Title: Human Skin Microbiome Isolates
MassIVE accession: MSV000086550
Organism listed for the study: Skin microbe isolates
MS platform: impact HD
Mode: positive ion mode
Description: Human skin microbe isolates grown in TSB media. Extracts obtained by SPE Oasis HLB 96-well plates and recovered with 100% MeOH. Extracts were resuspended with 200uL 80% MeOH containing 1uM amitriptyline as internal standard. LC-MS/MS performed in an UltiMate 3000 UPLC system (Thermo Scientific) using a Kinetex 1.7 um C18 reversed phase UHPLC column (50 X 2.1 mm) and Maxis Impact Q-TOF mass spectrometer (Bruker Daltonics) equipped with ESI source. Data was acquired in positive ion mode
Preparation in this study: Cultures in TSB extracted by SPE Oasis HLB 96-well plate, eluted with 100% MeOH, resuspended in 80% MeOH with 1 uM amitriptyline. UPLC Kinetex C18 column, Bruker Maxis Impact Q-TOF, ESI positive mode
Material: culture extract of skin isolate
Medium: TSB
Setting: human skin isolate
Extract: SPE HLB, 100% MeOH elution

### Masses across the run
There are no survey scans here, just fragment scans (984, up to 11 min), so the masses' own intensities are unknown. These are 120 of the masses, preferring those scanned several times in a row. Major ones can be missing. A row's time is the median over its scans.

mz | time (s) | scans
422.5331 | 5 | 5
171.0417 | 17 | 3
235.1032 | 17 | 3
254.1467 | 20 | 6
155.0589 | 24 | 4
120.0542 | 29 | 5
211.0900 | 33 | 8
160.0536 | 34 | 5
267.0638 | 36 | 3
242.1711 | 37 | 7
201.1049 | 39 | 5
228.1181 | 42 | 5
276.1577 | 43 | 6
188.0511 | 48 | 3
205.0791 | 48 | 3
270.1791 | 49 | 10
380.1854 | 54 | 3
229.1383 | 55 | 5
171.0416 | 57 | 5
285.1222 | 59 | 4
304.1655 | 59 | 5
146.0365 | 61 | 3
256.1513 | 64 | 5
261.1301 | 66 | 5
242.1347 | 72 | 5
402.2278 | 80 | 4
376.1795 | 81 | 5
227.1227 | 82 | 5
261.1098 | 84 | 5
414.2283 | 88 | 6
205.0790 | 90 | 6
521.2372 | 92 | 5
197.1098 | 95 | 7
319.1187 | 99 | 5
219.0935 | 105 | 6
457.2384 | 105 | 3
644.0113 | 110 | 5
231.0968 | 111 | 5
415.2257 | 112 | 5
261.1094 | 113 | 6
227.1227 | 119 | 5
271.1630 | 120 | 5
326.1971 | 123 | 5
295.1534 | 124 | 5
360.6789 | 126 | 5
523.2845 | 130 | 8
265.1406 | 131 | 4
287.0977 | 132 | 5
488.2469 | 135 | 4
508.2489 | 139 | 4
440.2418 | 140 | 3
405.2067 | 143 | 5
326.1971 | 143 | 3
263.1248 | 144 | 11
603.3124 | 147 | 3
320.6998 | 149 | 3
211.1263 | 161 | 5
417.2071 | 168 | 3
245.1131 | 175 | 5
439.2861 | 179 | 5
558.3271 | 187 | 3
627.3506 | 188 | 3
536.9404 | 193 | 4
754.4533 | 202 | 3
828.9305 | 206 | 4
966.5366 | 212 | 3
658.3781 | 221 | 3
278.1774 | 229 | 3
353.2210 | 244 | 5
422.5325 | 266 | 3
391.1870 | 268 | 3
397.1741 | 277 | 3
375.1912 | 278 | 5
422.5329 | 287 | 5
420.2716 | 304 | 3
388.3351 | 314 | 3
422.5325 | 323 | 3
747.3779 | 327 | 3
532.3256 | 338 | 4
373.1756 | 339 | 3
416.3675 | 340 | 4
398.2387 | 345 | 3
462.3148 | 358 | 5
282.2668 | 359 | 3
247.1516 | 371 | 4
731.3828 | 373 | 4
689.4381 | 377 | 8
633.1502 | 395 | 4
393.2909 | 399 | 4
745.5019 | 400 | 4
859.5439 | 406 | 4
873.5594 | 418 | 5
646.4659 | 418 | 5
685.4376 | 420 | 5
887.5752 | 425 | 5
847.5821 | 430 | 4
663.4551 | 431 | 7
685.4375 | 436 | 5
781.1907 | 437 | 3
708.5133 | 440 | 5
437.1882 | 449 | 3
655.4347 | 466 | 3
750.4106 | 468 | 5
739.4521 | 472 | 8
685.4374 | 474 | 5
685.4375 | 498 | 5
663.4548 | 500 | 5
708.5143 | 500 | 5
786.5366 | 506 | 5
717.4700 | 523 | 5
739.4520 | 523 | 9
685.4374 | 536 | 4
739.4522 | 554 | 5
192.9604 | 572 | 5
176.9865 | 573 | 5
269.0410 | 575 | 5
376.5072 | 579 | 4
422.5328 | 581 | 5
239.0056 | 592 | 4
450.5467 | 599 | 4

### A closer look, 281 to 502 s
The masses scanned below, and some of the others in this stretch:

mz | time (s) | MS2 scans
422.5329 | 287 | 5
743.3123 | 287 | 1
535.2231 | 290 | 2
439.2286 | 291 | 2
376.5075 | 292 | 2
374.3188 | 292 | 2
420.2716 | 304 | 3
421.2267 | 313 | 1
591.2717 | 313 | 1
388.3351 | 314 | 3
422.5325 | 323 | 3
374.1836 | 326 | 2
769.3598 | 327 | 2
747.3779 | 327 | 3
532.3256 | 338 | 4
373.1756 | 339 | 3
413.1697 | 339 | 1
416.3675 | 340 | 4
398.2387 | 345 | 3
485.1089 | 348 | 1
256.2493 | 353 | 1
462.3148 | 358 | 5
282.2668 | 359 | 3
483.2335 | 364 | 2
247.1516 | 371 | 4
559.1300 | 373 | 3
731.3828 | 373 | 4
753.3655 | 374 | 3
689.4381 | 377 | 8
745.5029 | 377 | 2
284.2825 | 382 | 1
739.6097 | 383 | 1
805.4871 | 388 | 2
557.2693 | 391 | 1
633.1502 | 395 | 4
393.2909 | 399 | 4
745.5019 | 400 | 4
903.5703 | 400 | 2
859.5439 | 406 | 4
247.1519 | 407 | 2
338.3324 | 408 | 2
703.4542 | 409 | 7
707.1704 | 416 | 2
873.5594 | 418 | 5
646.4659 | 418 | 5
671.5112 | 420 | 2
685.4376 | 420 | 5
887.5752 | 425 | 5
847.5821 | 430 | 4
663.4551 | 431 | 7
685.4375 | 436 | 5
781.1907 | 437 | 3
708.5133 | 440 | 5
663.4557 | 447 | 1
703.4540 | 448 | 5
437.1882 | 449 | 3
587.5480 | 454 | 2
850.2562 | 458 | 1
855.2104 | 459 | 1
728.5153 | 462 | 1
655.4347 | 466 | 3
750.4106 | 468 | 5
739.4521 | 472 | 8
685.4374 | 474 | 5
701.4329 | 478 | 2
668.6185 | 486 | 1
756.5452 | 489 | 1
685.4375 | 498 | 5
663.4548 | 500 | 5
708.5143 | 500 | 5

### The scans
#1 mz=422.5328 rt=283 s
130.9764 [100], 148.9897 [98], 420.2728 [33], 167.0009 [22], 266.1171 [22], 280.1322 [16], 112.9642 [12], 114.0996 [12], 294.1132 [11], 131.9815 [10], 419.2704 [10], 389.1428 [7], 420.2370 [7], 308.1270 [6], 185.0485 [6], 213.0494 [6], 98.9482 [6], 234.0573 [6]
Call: Likely inorganic or metal-containing ion.

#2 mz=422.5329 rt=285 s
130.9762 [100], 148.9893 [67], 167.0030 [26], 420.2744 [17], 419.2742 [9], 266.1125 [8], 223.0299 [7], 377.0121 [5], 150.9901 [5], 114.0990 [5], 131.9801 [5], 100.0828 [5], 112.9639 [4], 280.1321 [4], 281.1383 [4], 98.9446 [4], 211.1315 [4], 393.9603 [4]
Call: Likely inorganic or metal-containing ion.

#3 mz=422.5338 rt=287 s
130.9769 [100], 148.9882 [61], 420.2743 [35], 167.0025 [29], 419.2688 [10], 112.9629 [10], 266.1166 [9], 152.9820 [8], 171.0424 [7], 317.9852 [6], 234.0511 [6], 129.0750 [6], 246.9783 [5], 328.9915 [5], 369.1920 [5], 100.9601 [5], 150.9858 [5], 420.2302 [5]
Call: Likely inorganic or metal-containing ion.

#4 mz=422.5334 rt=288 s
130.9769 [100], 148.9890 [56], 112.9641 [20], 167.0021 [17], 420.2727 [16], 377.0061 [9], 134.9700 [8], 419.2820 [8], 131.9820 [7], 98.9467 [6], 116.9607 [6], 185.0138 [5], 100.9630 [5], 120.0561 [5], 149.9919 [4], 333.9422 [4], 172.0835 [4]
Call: Likely inorganic or metal-containing ion.

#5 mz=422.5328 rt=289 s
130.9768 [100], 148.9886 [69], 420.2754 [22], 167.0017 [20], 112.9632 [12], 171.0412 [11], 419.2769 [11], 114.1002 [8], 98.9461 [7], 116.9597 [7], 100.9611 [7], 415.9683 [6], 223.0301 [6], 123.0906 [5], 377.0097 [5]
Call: Likely inorganic or metal-containing ion.

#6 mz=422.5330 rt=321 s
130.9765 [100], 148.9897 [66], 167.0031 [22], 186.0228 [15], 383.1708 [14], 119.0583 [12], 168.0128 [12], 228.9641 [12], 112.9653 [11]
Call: Likely inorganic or metal-containing ion. A better scan would help confirm this.

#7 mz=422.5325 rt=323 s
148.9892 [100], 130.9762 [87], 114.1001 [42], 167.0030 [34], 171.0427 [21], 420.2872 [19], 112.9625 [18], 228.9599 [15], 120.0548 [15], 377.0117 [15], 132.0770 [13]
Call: Likely inorganic or metal-containing ion. A better scan would help confirm this.

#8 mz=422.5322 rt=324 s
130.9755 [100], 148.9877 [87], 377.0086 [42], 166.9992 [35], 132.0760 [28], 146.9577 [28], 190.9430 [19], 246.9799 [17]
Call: Likely inorganic or metal-containing ion. A better scan would help confirm this.

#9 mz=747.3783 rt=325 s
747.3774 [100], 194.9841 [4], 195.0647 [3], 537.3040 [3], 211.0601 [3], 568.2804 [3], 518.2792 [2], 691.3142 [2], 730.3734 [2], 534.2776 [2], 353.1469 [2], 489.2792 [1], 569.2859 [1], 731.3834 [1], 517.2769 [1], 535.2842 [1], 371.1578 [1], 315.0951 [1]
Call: Precursor loses C4H8 to 691.3142. Candidate ion formulas, none certain: C42H56N2O8P+, score 0.10. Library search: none.

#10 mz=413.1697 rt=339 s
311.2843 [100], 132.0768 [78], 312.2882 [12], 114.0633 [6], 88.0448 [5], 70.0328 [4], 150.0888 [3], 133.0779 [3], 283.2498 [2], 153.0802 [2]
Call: Tentative composition C20H26N2NaO6+. This ion alone may not settle the call. Some main peaks are unassigned, so the spectrum may be mixed.

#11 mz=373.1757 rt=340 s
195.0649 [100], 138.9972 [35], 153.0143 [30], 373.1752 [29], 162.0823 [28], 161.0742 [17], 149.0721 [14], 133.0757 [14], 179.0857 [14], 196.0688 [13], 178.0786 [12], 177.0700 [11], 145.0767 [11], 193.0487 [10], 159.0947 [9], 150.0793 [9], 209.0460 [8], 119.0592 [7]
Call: Tentative composition C20H25N2O5+. This ion alone may not settle the call.
Peak formulas, by exact mass:
- 373.1752 precursor
- 195.0649 C10H11O4+
- 193.0487 C10H9O4+
- 179.0857 C14H11+
- 178.0786 C14H10+•
- 177.0700 C14H9+
- 145.0767 C9H9N2+
- 133.0757 C8H9N2+

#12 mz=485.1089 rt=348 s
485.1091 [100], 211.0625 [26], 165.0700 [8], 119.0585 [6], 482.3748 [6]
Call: Likely siloxane background ion. A better scan would help confirm this.

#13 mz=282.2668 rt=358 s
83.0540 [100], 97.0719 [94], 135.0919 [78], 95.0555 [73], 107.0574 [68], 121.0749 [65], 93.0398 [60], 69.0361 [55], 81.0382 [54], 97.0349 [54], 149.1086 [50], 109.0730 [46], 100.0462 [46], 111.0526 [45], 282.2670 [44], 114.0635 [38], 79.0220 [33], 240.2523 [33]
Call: No formula scored well. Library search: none.

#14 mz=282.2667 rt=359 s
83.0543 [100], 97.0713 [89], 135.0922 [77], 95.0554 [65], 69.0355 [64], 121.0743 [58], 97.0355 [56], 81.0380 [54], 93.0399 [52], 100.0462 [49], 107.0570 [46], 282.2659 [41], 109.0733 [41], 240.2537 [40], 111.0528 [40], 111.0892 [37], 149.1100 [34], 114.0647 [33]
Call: No formula scored well. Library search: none.

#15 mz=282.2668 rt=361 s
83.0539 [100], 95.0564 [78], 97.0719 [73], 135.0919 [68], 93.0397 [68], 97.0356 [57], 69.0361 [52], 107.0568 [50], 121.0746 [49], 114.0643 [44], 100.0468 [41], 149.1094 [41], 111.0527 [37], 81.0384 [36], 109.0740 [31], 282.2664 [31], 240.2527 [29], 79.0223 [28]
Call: No formula scored well. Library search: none.

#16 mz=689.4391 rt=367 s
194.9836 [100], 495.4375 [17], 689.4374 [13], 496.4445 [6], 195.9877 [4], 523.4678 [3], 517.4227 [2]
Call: Tentative composition C34H67NaO10P+.
Peak formulas, by exact mass:
- 689.4374 precursor
- 495.4375 C29H60NaO4+

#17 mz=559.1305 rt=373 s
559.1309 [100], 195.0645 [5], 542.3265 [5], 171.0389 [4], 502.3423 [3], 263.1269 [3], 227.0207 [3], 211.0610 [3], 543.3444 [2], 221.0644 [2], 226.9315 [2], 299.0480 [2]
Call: Tentative composition C26H25ClN6NaO3S+. A better scan would help confirm this.
Peak formulas, by exact mass:
- 559.1309 precursor
- 221.0644 C7H10N4NaO3+
Candidates for C26H25ClN6O3S [M+Na]+, with the chance of each:
- N#CCCN(C1CCCC1)S(=O)(=O)c1ccc(Nc2ncc3c(n2)-c2ccc(Cl)cc2NC(=O)C3)cc1 0.08
- [C-]#[N+]CCN(C1CCCC1)S(=O)(=O)c1ccc(Nc2ncc3c(n2)-c2ccc(Cl)cc2NC(=O)C3)cc1 0.03
- something else 0.89

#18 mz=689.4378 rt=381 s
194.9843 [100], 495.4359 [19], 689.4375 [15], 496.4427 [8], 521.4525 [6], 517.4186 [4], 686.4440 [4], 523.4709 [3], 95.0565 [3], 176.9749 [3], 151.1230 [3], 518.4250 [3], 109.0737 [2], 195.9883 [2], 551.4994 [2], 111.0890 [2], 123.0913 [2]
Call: Tentative composition C34H67NaO10P+.
Peak formulas, by exact mass:
- 689.4375 precursor
- 521.4525 C31H62NaO4+

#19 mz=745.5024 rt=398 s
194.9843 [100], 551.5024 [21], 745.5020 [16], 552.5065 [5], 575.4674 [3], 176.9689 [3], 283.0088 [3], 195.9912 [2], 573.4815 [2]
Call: Tentative composition C38H75NaO10P+. This ion alone may not settle the call.

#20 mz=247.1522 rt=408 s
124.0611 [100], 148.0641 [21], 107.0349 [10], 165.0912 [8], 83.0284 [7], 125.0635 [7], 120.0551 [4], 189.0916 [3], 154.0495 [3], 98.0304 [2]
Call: No formula scored well. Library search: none.

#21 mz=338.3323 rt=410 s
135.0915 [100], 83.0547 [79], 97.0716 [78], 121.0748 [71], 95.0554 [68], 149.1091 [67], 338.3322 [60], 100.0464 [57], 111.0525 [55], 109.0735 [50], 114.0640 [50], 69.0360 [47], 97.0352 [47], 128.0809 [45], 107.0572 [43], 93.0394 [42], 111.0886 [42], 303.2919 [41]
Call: Low-mass fragments fit 135.0915 C8H11N2+. No formula scored well. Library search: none.

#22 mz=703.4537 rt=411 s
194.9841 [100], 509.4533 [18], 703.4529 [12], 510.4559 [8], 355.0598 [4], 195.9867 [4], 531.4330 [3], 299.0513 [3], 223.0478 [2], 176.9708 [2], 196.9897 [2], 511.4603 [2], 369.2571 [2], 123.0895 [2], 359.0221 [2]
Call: Tentative composition C35H69NaO10P+.
Peak formulas, by exact mass:
- 703.4529 precursor
- 509.4533 C30H62NaO4+

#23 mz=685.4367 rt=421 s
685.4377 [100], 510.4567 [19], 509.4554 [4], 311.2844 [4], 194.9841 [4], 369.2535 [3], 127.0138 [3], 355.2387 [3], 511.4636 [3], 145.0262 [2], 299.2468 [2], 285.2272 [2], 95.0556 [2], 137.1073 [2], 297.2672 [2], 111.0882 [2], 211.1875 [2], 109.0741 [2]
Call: Tentative composition C37H67O7P2+. A better scan would help confirm this.
Peak formulas, by exact mass:
- 685.4377 precursor
- 509.4554 C32H61O4+
- 355.2387 C20H36O3P+

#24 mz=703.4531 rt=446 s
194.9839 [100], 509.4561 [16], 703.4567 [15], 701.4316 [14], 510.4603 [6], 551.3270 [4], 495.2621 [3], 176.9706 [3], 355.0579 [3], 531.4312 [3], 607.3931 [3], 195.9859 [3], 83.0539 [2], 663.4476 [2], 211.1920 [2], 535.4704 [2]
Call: Tentative composition C35H69NaO10P+.
Peak formulas, by exact mass:
- 703.4567 precursor
- 509.4561 C32H61O4+

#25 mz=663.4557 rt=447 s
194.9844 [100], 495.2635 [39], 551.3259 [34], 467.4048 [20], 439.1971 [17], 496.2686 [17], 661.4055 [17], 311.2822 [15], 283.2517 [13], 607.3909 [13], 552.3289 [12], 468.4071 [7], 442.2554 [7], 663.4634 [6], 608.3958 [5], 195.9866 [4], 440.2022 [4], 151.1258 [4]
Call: [M+H]+ of C42H63O4P; a weak lead is Tris(2,4-di-tert-butylphenyl)phosphate, CC(C)(C)c1ccc(OP(=O)(Oc2ccc(C(C)(C)C)cc2C(C)(C)C)Oc2ccc(C(C)(C)C)cc2C(C)(C)C)c(C(C)(C)C)c1 or something close to it.

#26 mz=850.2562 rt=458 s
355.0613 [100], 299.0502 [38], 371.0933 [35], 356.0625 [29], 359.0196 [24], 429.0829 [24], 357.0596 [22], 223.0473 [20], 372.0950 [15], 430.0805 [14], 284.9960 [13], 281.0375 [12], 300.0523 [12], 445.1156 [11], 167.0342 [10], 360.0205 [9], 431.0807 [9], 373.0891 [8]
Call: Tentative composition C42H44NO18+. This ion alone may not settle the call.
Peak formulas, by exact mass:
- 445.1156 C25H19NO7+•
- 431.0807 C17H19O13+
- 429.0829 C21H17O10+
- 357.0596 C18H13O8+
- 284.9960 C6H7NO12+•
- 281.0375 C8H11NO10+•
- 223.0473 C10H9NO5+•
- 167.0342 C8H7O4+

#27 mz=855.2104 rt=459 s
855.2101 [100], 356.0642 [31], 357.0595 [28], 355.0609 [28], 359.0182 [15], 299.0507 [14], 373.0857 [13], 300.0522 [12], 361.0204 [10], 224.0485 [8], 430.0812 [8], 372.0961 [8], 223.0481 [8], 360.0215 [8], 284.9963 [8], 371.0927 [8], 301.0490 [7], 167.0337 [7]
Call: Tentative composition C42H40NaO18+. A better scan would help confirm this.

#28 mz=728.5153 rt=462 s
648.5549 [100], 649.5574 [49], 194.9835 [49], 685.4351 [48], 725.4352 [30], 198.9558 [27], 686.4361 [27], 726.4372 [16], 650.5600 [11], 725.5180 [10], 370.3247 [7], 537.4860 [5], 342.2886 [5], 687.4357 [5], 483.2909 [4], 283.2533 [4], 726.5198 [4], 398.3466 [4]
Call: Candidate ion formulas, none certain: C40H76NO6P2+, score 0.20. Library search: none.

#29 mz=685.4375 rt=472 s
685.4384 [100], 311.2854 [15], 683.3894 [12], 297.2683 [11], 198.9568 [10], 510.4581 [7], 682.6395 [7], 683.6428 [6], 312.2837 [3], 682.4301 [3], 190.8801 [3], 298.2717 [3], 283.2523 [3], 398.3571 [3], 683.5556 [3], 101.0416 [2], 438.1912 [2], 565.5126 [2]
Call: The ion is C42H63NaO4P+. This ion alone may not settle the call.

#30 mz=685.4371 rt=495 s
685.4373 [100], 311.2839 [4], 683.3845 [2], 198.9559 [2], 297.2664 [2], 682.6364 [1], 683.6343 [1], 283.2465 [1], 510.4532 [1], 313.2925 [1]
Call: The ion is C42H63NaO4P+. This ion alone may not settle the call.

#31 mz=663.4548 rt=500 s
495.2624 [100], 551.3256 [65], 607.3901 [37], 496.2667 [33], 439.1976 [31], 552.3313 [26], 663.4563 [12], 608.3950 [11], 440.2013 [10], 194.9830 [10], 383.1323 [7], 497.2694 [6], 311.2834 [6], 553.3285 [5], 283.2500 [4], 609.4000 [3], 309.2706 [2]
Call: The ion is C42H64O4P+. A better scan would help confirm this.

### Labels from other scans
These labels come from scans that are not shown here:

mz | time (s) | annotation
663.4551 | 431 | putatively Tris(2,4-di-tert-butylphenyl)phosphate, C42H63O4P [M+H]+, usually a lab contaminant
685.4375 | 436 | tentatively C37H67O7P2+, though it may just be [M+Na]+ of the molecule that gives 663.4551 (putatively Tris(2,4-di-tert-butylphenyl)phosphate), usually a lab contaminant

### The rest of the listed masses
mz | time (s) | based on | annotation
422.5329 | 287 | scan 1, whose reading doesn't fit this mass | no label
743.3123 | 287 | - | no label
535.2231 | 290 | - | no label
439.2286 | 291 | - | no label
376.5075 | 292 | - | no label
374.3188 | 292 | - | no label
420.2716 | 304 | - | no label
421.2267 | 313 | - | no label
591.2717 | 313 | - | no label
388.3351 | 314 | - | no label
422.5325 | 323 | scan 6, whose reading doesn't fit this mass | no label
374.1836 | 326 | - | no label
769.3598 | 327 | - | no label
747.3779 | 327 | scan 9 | no label
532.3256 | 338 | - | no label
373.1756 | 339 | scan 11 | tentatively C20H25N2O5+
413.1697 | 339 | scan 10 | tentatively C20H26N2NaO6+ (the spectrum may be mixed)
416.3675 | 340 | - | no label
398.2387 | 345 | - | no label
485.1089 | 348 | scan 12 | probably a siloxane background ion
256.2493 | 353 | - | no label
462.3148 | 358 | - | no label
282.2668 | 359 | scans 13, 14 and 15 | no label
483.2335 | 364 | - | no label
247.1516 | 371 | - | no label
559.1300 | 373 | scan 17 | tentatively C26H25ClN6NaO3S+
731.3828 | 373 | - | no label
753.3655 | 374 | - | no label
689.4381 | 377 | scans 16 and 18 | tentatively C34H67NaO10P+
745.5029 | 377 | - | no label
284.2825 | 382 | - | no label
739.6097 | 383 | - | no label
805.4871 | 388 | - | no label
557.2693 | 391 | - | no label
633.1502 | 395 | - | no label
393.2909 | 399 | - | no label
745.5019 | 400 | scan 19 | tentatively C38H75NaO10P+
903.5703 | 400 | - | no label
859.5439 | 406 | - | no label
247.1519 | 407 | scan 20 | no label
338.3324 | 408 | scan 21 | no label
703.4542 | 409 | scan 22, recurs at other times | tentatively C35H69NaO10P+ (perhaps background, or a peak's tail)
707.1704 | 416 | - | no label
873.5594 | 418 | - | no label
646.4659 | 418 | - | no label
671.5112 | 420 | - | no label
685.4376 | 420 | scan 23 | tentatively C37H67O7P2+
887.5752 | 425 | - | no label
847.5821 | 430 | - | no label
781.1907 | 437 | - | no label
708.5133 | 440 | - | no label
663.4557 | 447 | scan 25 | tentatively Tris(2,4-di-tert-butylphenyl)phosphate or an isomer, C42H63O4P [M+H]+, usually a lab contaminant
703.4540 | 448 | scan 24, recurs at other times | tentatively C35H69NaO10P+ (perhaps background, or a peak's tail)
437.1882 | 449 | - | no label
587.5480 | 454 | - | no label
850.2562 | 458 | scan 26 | tentatively C42H44NO18+
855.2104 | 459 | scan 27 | tentatively C42H40NaO18+
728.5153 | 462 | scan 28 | no label
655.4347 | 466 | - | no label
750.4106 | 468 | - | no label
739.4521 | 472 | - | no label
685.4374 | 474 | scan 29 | probably C42H63NaO4P+
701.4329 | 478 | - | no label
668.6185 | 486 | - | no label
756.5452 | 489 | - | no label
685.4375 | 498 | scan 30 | probably C42H63NaO4P+
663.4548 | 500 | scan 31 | probably C42H64O4P+
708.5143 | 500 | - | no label